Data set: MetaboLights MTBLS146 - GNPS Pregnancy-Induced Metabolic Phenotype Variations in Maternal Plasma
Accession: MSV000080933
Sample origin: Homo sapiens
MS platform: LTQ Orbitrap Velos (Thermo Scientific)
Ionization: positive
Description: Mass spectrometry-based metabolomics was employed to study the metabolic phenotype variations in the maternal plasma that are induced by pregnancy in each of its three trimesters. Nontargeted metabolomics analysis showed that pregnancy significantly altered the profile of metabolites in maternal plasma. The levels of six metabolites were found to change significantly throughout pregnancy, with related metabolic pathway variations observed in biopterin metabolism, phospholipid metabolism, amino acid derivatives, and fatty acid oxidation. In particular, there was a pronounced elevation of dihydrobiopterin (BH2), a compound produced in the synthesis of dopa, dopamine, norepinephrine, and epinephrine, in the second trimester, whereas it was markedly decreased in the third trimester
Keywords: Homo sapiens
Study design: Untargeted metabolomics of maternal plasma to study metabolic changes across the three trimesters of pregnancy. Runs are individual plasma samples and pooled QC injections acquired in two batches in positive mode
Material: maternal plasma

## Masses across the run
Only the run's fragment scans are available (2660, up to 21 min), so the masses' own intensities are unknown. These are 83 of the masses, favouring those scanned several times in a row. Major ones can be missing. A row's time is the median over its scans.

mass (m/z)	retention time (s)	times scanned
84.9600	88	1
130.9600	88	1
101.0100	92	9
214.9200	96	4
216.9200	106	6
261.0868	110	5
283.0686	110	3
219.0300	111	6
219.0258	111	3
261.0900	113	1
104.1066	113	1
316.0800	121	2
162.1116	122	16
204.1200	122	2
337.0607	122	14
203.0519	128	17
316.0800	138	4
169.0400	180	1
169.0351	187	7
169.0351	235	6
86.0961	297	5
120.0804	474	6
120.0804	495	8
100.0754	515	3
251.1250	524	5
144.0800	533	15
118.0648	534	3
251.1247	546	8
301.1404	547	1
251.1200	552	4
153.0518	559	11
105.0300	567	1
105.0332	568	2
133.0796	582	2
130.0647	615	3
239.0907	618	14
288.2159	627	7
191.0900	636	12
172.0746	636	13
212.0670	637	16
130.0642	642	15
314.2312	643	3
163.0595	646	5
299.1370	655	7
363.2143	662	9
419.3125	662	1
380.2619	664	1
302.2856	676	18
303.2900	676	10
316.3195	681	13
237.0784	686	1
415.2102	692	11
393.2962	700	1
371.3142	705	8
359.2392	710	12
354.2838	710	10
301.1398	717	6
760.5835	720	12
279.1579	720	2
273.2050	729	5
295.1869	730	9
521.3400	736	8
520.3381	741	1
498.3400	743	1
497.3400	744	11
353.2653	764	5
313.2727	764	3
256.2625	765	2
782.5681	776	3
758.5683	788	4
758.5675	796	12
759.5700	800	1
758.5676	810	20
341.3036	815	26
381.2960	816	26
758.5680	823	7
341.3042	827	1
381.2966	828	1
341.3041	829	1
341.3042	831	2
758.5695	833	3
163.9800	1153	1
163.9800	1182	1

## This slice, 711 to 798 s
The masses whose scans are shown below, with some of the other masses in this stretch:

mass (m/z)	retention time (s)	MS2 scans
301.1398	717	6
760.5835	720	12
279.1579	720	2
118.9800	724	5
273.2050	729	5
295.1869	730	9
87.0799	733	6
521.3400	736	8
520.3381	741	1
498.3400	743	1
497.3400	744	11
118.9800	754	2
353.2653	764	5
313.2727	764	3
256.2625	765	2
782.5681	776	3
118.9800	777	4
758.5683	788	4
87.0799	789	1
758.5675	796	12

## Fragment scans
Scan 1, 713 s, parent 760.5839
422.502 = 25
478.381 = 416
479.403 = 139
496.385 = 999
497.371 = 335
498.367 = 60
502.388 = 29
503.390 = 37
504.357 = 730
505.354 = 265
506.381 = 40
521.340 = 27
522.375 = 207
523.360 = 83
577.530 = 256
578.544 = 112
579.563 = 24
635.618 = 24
Ion formula probably C42H83NO8P+. Estimated probability 0.52.

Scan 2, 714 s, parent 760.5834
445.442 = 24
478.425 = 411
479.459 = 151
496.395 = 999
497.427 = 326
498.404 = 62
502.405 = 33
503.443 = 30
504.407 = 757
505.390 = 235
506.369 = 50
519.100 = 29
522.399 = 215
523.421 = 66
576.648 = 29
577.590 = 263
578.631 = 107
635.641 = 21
A weak lead: PC 34:1, C42H83NO8P, [M]+. Estimated probability 0.52.
Assigned peaks:
- 577.590 C39H77O2+
- 498.404 C29H57NO3P+
- 478.425 C30H56NO3+

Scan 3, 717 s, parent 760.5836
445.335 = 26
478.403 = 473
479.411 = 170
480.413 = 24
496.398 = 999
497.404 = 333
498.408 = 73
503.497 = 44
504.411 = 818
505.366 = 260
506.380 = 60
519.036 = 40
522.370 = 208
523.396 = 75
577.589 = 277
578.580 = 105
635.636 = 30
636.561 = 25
A weak lead: PE 37:1, C42H82NO8P, [M+H]+. Estimated probability 0.52.
Assigned peaks:
- 505.366 C27H54O6P+
- 496.398 C29H54NO5+
- 479.411 C30H55O4+
- 478.403 C26H57NO4P+

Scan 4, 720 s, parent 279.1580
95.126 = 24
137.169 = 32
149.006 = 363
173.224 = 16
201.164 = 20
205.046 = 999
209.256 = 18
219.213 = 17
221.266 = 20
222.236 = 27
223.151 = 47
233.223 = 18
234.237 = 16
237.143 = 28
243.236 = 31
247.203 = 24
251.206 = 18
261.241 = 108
Ion formula probably C16H23O4+. This scan alone may not settle the call. Some main peaks are unassigned, so the spectrum may be mixed.

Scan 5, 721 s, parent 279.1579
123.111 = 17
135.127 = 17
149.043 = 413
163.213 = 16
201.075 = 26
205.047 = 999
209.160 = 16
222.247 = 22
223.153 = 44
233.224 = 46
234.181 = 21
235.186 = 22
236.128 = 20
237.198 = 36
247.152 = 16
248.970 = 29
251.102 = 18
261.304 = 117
Ion formula probably C16H23O4+. This scan alone may not settle the call. Some main peaks are unassigned, so the spectrum may be mixed.

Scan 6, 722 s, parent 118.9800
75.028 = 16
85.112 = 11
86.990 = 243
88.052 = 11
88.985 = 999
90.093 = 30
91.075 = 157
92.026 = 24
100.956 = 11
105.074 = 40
Reads as inorganic or metal-containing ion. This scan alone may not settle the call. Estimated probability 0.78.

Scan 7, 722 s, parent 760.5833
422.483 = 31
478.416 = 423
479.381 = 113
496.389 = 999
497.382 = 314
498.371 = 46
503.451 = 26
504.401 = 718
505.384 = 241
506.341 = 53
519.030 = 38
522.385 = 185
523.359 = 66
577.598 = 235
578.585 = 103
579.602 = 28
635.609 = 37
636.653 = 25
Ion formula probably C42H83NO8P+. This scan alone may not settle the call. Estimated probability 0.75.
Assigned peaks:
- 578.585 C38H76NO2+
- 498.371 C28H53NO4P+
- 496.389 C29H55NO3P+

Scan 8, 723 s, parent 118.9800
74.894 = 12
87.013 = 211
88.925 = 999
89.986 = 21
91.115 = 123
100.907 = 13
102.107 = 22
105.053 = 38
Reads as inorganic or metal-containing ion. This scan alone may not settle the call. Estimated probability 0.78.

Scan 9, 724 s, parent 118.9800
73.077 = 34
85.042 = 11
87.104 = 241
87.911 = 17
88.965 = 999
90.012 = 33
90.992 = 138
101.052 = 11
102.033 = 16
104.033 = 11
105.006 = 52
Reads as inorganic or metal-containing ion. This scan alone may not settle the call. Estimated probability 0.78.

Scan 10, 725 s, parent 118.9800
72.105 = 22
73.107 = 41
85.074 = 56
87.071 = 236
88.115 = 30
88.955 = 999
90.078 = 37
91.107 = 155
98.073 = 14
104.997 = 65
Reads as inorganic or metal-containing ion. This scan alone may not settle the call. Estimated probability 0.78.

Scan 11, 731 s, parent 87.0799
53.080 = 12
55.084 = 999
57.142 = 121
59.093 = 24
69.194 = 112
Ion formula C5H11O+; adduct and structure open. This scan alone may not settle the call. Some main peaks are unassigned, so the spectrum may be mixed.

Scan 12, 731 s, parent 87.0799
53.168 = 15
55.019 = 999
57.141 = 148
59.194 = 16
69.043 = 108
Ion formula probably C5H11O+. This scan alone may not settle the call. Some main peaks are unassigned, so the spectrum may be mixed.

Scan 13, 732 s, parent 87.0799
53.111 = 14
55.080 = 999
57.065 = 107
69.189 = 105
Ion formula probably C5H11O+. This scan alone may not settle the call. Some main peaks are unassigned, so the spectrum may be mixed.

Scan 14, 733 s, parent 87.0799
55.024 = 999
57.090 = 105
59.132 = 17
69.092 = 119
Ion formula probably C5H11O+. This scan alone may not settle the call. Some main peaks are unassigned, so the spectrum may be mixed.

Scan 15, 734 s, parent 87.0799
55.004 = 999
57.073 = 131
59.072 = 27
Ion formula C5H11O+; adduct and structure open. This scan alone may not settle the call. Some main peaks are unassigned, so the spectrum may be mixed.

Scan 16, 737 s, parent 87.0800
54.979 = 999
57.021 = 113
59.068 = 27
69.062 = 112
Ion formula C5H11O+; adduct and structure open. This scan alone may not settle the call. Some main peaks are unassigned, so the spectrum may be mixed.

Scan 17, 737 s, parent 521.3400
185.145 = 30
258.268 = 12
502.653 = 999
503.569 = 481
Ion formula probably C26H51NO7P+. What was isolated is the M+1 isotope of that ion.

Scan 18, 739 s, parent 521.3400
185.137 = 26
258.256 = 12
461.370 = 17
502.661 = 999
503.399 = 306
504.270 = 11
Ion formula probably C26H51NO7P+. What was isolated is the M+1 isotope of that ion.

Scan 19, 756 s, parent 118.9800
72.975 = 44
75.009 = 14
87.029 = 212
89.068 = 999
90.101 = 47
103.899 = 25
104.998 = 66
Reads as inorganic or metal-containing ion. This scan alone may not settle the call. Estimated probability 0.78.

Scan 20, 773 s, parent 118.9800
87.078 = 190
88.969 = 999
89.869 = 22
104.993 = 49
Reads as inorganic or metal-containing ion. This scan alone may not settle the call. Estimated probability 0.78.

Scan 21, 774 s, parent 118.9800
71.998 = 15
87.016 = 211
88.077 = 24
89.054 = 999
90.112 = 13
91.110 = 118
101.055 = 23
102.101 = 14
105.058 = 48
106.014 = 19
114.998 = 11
Reads as inorganic or metal-containing ion. This scan alone may not settle the call. Estimated probability 0.78.

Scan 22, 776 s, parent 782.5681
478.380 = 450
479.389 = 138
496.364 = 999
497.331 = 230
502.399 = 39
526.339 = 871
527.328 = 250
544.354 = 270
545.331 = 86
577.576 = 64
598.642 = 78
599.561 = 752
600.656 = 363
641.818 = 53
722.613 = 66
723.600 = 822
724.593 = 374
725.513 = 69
Ion formula probably C44H81NO8P+. This scan alone may not settle the call.

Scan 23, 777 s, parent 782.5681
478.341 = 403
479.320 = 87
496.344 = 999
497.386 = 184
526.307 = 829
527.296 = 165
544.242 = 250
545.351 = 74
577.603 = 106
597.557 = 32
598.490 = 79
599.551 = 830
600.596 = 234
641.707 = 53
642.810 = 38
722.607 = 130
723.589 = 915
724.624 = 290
Likely the lipid PC 36:4 (C44H80NO8P, [M+H]+). Estimated probability 0.74.
Assigned peaks:
- 599.551 C37H76O3P+
- 598.490 C35H69NO4P+
- 496.344 C24H51NO7P+

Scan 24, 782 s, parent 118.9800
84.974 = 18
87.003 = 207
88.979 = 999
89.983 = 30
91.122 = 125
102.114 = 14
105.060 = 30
Reads as inorganic or metal-containing ion. This scan alone may not settle the call. Estimated probability 0.78.

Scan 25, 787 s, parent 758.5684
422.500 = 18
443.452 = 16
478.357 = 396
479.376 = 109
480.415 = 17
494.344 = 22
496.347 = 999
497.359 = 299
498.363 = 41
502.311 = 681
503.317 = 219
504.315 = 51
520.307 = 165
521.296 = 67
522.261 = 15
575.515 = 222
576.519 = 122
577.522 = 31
Ion formula probably C42H81NO8P+. This scan alone may not settle the call. Some main peaks are unassigned, so the spectrum may be mixed.

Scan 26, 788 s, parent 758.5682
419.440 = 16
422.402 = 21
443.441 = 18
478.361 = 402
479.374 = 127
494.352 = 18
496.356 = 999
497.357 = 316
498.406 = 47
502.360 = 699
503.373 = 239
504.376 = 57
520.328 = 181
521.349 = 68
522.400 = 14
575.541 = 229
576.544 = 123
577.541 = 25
A weak lead: PC 34:2, C42H80NO8P, [M+H]+. This scan alone may not settle the call. Estimated probability 0.58.
Assigned peaks:
- 576.544 C34H75NO3P+
- 575.541 C38H71O3+
- 498.406 C29H57NO3P+
- 496.356 C28H51NO4P+
- 479.374 C29H51O5+

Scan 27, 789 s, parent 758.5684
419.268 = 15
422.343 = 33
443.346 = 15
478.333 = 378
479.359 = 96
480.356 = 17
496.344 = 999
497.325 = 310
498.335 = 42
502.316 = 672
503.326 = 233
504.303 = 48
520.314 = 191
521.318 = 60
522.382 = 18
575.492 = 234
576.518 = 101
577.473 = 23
A weak lead: PC 34:2, C42H80NO8P, [M+H]+. Estimated probability 0.61.
Assigned peaks:
- 498.335 C27H49NO5P+
- 497.325 C24H50O8P+
- 496.344 C24H51NO7P+

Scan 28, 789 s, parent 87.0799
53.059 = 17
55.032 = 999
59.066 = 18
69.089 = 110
Ion formula probably C5H11O+. This scan alone may not settle the call. Some main peaks are unassigned, so the spectrum may be mixed.

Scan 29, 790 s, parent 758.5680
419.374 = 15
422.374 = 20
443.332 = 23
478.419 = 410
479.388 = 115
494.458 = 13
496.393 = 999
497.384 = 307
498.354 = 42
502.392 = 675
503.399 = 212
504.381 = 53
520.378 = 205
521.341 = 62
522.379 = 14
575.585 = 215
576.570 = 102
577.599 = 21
Ion formula probably C42H81NO8P+. This scan alone may not settle the call. Estimated probability 0.77.
Assigned peaks:
- 576.570 C38H74NO2+
- 520.378 C27H55NO6P+
- 504.381 C27H55NO5P+
- 498.354 C24H53NO7P+
- 496.393 C29H55NO3P+
- 479.388 C26H56O5P+

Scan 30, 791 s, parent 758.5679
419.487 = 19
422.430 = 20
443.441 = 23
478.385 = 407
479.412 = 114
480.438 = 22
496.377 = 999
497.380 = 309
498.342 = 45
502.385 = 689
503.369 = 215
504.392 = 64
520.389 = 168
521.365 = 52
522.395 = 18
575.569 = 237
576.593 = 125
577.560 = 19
A weak lead: PC 34:2, C42H80NO8P, [M+H]+. This scan alone may not settle the call. Estimated probability 0.58.
Assigned peaks:
- 521.365 C27H54O7P+
- 496.377 C25H55NO6P+
- 479.412 C30H55O4+

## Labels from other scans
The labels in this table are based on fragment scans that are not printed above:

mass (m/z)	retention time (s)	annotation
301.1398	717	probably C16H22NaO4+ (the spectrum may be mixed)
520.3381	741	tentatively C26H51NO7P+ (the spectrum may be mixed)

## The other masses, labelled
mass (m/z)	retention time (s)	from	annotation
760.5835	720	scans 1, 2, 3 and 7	tentatively PC 34:1, C42H83NO8P [M]+
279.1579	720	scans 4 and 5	tentatively C16H23O4+ (the spectrum may be mixed)
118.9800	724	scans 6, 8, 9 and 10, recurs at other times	probably an inorganic or metal-containing ion (perhaps background, or a peak's tail)
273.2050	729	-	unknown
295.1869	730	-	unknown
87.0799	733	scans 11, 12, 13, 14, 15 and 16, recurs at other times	probably C5H11O+ (the spectrum may be mixed) (perhaps background, or a peak's tail)
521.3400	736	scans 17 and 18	perhaps an isotope peak of C26H51NO7P+
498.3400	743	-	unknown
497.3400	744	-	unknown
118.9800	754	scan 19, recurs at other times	probably an inorganic or metal-containing ion (perhaps background, or a peak's tail)
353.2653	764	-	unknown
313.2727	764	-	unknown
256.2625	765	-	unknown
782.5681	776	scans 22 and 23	likely PC 36:4, C44H80NO8P [M+H]+
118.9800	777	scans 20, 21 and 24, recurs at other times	probably an inorganic or metal-containing ion (perhaps background, or a peak's tail)
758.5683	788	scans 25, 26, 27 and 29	tentatively PC 34:2, C42H80NO8P [M+H]+
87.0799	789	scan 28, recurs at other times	tentatively C5H11O+ (the spectrum may be mixed) (perhaps background, or a peak's tail)
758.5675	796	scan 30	tentatively PC 34:2, C42H80NO8P [M+H]+